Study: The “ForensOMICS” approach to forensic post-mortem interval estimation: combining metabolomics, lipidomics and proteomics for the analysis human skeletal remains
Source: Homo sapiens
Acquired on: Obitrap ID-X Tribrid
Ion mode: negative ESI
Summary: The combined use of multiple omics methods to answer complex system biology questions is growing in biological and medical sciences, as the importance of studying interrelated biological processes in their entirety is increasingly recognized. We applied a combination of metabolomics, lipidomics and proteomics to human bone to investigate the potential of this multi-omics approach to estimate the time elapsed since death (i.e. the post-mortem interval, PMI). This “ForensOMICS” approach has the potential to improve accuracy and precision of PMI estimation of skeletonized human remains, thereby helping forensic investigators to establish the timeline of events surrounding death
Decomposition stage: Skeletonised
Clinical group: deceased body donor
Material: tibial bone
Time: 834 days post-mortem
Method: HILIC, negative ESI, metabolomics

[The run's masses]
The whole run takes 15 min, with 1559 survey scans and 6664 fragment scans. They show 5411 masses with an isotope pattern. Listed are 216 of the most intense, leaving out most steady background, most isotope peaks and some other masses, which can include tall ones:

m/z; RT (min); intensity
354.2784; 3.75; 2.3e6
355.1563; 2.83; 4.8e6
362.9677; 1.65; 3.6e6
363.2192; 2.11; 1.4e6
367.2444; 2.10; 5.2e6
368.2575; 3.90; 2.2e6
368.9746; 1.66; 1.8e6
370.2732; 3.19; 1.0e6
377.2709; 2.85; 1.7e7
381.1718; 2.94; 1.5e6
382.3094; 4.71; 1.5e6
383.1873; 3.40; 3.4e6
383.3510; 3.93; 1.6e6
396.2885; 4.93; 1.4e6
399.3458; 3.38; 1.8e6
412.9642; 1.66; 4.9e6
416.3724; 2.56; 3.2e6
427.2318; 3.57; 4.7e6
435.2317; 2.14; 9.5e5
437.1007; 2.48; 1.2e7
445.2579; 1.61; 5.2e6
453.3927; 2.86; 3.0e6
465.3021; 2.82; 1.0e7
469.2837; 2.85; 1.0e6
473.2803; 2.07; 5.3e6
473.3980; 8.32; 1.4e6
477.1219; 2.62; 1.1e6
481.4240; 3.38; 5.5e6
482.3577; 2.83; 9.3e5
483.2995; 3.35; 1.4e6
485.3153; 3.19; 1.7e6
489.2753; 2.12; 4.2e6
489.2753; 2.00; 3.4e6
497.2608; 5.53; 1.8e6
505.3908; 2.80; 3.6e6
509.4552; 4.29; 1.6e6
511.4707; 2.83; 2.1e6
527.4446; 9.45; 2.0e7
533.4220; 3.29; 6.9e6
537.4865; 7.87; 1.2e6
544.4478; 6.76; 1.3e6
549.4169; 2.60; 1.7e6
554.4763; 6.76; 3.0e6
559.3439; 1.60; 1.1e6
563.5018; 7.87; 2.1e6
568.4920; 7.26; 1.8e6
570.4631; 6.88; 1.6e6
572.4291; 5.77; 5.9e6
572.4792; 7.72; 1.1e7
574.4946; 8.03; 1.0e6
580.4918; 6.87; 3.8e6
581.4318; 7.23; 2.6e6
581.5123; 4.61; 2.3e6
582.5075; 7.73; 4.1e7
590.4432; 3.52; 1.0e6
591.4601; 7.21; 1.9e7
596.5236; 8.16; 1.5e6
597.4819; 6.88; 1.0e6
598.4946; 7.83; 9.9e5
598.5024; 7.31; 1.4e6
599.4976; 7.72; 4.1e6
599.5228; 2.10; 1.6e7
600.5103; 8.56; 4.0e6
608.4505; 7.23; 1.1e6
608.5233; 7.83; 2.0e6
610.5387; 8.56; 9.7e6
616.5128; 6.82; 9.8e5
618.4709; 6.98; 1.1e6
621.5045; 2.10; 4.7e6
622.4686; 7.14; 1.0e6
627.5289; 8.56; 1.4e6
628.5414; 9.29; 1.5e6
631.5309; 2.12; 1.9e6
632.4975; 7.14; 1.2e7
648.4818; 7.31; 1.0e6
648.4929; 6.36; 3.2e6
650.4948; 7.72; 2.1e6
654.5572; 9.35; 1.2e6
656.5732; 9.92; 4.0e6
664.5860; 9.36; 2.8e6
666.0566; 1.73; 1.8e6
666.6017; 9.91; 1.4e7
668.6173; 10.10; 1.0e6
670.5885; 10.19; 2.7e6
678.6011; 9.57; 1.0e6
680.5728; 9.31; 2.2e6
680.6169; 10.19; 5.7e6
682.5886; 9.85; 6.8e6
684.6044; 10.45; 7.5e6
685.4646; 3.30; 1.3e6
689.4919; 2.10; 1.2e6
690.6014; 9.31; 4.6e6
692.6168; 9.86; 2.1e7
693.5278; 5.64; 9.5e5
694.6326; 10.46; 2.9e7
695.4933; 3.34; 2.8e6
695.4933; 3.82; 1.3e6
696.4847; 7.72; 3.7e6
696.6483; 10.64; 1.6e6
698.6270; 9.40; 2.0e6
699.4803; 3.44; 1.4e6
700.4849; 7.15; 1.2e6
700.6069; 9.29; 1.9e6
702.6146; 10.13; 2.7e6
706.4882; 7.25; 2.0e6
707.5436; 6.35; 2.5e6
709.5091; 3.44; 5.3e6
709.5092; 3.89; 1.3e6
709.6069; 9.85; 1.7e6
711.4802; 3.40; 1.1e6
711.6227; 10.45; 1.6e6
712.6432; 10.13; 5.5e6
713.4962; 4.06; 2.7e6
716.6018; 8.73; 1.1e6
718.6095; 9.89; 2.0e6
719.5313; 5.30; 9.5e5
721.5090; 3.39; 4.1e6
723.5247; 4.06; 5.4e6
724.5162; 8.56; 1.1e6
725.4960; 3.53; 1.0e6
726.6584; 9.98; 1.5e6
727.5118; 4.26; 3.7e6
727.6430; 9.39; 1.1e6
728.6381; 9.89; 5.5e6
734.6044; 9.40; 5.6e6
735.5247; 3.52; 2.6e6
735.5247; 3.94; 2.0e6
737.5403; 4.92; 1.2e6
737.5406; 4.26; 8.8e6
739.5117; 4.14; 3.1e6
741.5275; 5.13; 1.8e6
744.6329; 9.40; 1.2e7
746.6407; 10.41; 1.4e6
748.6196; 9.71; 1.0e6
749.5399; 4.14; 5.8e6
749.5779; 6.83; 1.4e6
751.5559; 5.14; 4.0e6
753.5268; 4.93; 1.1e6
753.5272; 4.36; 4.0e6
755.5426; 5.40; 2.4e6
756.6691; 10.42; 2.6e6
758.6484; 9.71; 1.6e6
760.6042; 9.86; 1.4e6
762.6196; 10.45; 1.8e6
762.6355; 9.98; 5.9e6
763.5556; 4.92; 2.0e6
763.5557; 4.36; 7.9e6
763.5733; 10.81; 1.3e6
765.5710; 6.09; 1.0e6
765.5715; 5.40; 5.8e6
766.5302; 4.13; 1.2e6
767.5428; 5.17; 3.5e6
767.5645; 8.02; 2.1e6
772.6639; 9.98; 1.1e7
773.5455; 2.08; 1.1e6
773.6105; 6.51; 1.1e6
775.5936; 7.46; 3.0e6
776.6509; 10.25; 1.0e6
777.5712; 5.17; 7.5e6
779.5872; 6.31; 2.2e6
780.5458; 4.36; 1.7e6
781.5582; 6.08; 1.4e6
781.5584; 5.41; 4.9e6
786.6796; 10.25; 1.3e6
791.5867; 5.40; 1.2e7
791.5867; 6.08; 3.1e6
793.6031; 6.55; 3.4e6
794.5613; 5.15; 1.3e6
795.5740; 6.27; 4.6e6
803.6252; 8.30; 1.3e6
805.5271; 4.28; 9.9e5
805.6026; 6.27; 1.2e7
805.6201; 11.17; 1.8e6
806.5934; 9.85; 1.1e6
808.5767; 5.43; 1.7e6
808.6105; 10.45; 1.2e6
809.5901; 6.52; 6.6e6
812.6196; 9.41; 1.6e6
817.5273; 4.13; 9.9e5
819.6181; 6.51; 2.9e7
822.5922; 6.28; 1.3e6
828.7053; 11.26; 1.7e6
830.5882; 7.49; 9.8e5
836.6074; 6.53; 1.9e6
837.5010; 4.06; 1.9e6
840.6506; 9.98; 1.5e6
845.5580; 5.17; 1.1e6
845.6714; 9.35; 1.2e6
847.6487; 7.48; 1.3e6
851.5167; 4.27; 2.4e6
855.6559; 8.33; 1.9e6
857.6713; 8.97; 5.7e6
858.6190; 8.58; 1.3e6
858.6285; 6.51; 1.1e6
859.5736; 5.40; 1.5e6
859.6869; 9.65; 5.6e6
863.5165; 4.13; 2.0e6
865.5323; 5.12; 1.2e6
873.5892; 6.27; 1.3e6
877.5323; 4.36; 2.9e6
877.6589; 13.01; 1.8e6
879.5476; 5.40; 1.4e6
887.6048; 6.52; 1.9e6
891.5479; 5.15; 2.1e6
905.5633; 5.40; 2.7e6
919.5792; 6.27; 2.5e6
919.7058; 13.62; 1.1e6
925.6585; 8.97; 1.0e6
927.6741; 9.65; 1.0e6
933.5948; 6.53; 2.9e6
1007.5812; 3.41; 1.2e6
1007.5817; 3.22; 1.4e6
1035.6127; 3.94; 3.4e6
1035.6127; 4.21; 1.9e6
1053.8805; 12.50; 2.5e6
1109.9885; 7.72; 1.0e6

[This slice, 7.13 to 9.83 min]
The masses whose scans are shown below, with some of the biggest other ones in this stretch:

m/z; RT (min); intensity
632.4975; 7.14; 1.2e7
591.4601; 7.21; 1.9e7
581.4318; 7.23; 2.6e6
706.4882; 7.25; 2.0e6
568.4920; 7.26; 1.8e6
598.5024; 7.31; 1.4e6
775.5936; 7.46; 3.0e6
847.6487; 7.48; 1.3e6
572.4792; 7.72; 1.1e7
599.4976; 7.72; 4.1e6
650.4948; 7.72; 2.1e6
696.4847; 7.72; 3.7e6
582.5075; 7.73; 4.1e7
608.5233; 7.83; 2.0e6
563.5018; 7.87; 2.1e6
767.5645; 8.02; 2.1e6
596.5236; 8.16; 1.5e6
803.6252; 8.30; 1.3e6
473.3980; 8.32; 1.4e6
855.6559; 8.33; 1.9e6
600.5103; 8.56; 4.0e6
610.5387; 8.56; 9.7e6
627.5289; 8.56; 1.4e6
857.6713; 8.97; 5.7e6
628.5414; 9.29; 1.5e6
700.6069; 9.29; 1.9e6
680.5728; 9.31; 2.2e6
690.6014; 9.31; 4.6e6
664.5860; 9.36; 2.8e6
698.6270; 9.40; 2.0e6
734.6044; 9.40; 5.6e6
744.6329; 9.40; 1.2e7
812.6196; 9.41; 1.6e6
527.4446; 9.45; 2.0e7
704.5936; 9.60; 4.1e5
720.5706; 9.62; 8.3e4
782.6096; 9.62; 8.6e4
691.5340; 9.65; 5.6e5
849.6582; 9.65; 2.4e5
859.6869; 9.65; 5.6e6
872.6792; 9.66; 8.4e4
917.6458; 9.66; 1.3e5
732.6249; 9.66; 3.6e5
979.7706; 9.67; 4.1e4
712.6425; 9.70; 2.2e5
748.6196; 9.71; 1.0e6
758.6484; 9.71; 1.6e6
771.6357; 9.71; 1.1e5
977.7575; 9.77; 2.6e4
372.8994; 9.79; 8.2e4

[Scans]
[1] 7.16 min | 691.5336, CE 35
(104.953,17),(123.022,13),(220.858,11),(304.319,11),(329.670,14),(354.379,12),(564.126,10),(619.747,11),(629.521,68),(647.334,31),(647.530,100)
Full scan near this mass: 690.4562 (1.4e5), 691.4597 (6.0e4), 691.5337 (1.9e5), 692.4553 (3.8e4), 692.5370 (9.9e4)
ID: Reads as inorganic or metal-containing ion. (p = 0.80)

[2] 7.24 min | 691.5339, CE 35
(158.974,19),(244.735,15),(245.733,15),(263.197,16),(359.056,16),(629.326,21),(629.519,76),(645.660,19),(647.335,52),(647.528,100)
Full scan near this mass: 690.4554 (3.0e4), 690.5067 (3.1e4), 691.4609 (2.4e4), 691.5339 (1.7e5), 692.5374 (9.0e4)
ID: Reads as inorganic or metal-containing ion. (p = 0.80)

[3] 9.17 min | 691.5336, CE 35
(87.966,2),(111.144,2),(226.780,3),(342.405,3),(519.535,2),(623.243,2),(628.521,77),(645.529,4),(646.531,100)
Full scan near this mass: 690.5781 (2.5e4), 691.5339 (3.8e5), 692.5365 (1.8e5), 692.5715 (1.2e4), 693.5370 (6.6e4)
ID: Reads as inorganic or metal-containing ion. A better scan would help confirm this. (p = 0.78)

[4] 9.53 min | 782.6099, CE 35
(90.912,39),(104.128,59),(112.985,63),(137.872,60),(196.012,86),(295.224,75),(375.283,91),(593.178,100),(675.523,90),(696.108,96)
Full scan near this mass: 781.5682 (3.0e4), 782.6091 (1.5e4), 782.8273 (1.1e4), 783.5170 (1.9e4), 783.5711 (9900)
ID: Best ion formula, uncertain: C43H85NNaO9-. Another ion of the same compound would help confirm this. (p = 0.83) The spectrum may be mixed.
Assigned peaks:
375.283 = C22H40NaO3-
112.985 = C2H2NaO4-

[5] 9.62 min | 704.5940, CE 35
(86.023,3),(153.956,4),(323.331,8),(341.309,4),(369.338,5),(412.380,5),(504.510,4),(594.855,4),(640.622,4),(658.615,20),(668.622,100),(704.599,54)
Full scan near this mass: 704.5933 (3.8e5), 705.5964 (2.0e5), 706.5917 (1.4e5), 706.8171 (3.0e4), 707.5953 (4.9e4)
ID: Likely the lipid Cer 41:0;O4 (C41H83NO5, [M+Cl]-). (p = 0.73).
Assigned peaks:
704.599 = C41H83ClNO5- precursor
668.622 = C41H82NO5- (loss of HCl)
412.380 = C25H50NO3-
369.338 = C23H45O3-
323.331 = C22H43O-

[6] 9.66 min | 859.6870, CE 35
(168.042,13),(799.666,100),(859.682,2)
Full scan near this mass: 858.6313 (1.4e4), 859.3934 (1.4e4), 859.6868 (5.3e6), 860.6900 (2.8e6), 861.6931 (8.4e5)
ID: Ion C48H96N2O8P-, likely [M+HCOO]- of C47H95N2O6P; structure open. (p = 0.90).
Assigned peaks:
859.682 = C48H96N2O8P- precursor
799.666 = C46H92N2O6P- (loss of C2H4O2)
168.042 = C4H11NO4P-

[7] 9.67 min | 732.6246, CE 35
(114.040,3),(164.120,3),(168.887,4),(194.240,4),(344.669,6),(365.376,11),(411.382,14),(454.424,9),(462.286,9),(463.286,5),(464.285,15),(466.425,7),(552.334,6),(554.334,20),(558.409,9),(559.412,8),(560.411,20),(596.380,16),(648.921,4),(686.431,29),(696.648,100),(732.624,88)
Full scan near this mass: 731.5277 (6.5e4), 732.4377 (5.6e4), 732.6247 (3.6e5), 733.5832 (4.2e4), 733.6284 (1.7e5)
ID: Neutral losses: HCl to 696.648. Formula candidates: C43H87ClNO5-, score 0.14. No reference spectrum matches.

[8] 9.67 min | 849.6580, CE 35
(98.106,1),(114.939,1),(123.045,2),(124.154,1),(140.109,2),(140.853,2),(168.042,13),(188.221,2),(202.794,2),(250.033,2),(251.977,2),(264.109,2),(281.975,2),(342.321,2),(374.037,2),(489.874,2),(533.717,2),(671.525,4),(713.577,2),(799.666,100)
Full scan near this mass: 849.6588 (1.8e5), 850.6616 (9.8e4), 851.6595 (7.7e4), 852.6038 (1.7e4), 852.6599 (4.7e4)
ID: Comes out with scan 6, and the two masses fit one molecule, C47H95N2O6P, as [M+HCOO]- there and [M+Cl]- here. A weak lead: SM 42:1;O2, C47H95N2O6P, [M+Cl]-. (p = 0.55)

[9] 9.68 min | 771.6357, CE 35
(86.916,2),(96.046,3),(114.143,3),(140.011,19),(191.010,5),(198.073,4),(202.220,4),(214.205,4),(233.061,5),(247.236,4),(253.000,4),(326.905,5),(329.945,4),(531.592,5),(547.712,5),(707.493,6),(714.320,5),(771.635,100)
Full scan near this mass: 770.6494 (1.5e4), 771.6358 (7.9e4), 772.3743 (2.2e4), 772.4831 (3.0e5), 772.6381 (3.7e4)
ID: Best ion formula, uncertain: C44H88N2O6P-. A better scan would help confirm this.

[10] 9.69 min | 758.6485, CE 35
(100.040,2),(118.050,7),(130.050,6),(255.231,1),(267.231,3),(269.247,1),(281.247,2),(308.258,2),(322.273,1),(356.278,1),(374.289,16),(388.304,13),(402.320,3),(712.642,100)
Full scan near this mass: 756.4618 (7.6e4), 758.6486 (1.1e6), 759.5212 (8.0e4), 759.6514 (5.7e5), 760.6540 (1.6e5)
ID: Best ion formula, uncertain: C44H88NO8-. (p = 0.78). Likely class: Sphingolipids.
Assigned peaks:
712.642 = C43H86NO6- (loss of CH2O2)
388.304 = C21H42NO5-
374.289 = C20H40NO5-
130.050 = C5H8NO3-
118.050 = C4H8NO3-

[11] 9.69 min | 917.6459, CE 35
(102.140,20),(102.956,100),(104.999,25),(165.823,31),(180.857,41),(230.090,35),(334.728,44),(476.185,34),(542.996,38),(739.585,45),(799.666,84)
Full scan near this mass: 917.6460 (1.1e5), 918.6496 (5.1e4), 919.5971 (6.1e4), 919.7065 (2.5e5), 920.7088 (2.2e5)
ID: Best ion formula, uncertain: C48H96ClN2NaO8P-. Another ion of the same compound would help confirm this. (p = 0.53)

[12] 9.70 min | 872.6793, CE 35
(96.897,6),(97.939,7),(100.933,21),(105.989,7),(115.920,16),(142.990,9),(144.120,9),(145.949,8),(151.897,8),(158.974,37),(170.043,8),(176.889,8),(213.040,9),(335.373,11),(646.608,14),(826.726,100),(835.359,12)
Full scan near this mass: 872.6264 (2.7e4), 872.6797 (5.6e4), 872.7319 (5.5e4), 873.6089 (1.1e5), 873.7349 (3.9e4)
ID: Best ion formula, uncertain: C49H94NO11-. A better scan would help confirm this. Some main peaks are unassigned, so the spectrum may be mixed. The spectrum may be mixed.

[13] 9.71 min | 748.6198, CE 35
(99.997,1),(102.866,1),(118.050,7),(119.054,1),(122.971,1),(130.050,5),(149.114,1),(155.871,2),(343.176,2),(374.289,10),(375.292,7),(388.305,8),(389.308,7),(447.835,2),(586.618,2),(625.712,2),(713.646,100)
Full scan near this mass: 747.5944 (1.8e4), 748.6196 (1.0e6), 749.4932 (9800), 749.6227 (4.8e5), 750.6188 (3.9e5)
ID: Appears at about the same time as scan 10, and the two masses fit one molecule, C43H87NO6, as [M+HCOO]- there and [M+Cl]- here. That would make the ion C43H87ClNO6-.
Assigned peaks:
388.305 = C21H42NO5-
374.289 = C20H40NO5-
130.050 = C5H8NO3-
118.050 = C4H8NO3-

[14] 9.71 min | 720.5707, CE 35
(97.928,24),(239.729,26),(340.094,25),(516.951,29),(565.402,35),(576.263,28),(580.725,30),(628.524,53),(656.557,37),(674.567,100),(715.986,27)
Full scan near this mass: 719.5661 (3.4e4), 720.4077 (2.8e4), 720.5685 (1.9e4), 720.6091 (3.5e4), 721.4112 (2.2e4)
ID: Neutral losses: CH2O2 to 674.567, CH2O2 + H2O to 656.557. Formula candidates: C43H79NO5P-, score 0.08. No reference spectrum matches. The spectrum may be mixed.

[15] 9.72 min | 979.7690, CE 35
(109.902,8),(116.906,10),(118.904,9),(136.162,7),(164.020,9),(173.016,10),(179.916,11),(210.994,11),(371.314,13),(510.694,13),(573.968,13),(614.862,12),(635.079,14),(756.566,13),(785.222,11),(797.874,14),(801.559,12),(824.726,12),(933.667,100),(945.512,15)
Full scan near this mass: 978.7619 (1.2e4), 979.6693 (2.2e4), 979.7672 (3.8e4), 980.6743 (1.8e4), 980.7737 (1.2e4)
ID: Best ion formula, uncertain: C65H101O6-. The selected precursor is its M+2 isotope peak.

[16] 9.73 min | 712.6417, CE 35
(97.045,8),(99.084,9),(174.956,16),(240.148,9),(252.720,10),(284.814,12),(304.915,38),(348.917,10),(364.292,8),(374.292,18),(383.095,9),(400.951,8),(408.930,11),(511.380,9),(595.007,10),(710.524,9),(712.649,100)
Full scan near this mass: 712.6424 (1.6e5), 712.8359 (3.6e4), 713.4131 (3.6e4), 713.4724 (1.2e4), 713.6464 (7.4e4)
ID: Elutes with scan 10, and together they fit one molecule, C43H87NO6, as [M+HCOO]- there and [M-H]- here. The ion is then C43H86NO6-.

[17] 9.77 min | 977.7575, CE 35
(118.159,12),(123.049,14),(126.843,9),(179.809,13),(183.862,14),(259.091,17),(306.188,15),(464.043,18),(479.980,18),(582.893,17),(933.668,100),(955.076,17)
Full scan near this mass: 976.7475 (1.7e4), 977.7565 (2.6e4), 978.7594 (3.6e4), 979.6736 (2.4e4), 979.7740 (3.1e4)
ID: Best ion formula, uncertain: C65H101O6-. A better scan would help confirm this. Some main peaks are unassigned, so the spectrum may be mixed.

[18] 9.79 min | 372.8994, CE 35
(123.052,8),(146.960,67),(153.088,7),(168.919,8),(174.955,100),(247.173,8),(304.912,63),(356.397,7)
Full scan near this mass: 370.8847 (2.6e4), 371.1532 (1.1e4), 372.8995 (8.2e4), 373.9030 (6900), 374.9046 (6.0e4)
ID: Reads as inorganic or metal-containing ion. (p = 0.80)

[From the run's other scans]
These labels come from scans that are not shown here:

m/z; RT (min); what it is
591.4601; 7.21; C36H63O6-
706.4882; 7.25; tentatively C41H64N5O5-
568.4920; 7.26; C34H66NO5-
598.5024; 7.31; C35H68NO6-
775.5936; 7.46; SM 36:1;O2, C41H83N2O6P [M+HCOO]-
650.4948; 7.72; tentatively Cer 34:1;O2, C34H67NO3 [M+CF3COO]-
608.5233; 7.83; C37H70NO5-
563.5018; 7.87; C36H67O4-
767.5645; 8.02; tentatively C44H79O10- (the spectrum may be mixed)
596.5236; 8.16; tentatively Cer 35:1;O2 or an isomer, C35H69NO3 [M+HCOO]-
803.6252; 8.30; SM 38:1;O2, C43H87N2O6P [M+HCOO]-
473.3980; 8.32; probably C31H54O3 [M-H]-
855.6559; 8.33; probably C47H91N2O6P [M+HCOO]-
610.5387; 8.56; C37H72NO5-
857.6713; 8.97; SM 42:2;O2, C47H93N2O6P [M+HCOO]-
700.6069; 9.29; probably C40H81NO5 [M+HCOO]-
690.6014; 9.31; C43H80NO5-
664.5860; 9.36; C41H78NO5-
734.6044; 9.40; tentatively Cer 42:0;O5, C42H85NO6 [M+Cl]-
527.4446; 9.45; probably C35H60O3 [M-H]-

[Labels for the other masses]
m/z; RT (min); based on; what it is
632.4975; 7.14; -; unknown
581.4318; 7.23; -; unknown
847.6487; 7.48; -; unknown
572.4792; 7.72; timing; probably [M+Cl]- of the molecule that gives 650.4948 (tentatively Cer 34:1;O2)
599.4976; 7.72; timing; probably [M+NO3]- of the molecule that gives 650.4948 (tentatively Cer 34:1;O2)
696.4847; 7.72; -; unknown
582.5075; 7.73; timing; probably [M+HCOO]- of the molecule that gives 650.4948 (tentatively Cer 34:1;O2)
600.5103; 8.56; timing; probably [M+Cl]- of the molecule that gives 610.5387 (C36H71NO3)
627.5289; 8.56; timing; probably [M+NO3]- of the molecule that gives 610.5387 (C36H71NO3)
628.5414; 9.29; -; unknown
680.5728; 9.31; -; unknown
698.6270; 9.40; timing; probably [M-H]- of the molecule that gives 734.6044 (tentatively Cer 42:0;O5)
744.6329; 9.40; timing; probably [M+HCOO]- of the molecule that gives 734.6044 (tentatively Cer 42:0;O5)
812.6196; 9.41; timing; probably [M+CF3COO]- of the molecule that gives 734.6044 (tentatively Cer 42:0;O5)
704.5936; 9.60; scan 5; likely Cer 41:0;O4, C41H83NO5 [M+Cl]-
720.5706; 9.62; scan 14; unknown
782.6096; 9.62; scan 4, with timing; tentatively C43H85NNaO9- (the spectrum may be mixed), though it may just be [M+CF3COO]- of the molecule that gives 704.5936 (likely Cer 41:0;O4)
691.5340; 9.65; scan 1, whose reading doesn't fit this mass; unknown
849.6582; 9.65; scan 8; tentatively SM 42:1;O2, C47H95N2O6P [M+Cl]-
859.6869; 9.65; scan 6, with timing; probably [M+HCOO]- of the molecule that gives 849.6582 (tentatively SM 42:1;O2)
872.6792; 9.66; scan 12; tentatively C49H94NO11- (the spectrum may be mixed)
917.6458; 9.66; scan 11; tentatively C48H96ClN2NaO8P-
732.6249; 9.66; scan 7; unknown
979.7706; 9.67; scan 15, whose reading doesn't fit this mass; unknown
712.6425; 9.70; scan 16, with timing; probably [M-H]- of the molecule that gives 758.6484 (tentatively C43H87NO6)
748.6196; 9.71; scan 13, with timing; probably [M+Cl]- of the molecule that gives 758.6484 (tentatively C43H87NO6)
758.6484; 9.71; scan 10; tentatively C44H88NO8-, which with 712.6425 and 748.6196 fits [M+HCOO]- of C43H87NO6
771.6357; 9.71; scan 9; tentatively C44H88N2O6P-
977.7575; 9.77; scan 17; tentatively C65H101O6- (the spectrum may be mixed)
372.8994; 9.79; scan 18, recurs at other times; probably an inorganic or metal-containing ion (perhaps background, or a peak's tail)

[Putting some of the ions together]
- At 7.72 min, 4 masses probably come from one molecule, tentatively Cer 34:1;O2 (C34H67NO3): 650.4948 [M+CF3COO]-, 582.5075 [M+HCOO]-, 572.4792 [M+Cl]- and 599.4976 [M+NO3]-.
- At 8.56 min, 3 masses probably come from one molecule, C36H71NO3: 610.5387 [M+HCOO]-, 600.5103 [M+Cl]- and 627.5289 [M+NO3]-.
- At 9.40 min, 4 masses probably come from one molecule, tentatively Cer 42:0;O5 (C42H85NO6): 734.6044 [M+Cl]-, 698.6270 [M-H]-, 744.6329 [M+HCOO]- and 812.6196 [M+CF3COO]-.
- At 9.65 min, 2 masses probably come from one molecule, tentatively SM 42:1;O2 (C47H95N2O6P): 849.6582 [M+Cl]- and 859.6869 [M+HCOO]-.
- At 9.71 min, 3 masses probably come from one molecule, C43H87NO6: 758.6484 [M+HCOO]-, 712.6425 [M-H]- and 748.6196 [M+Cl]-.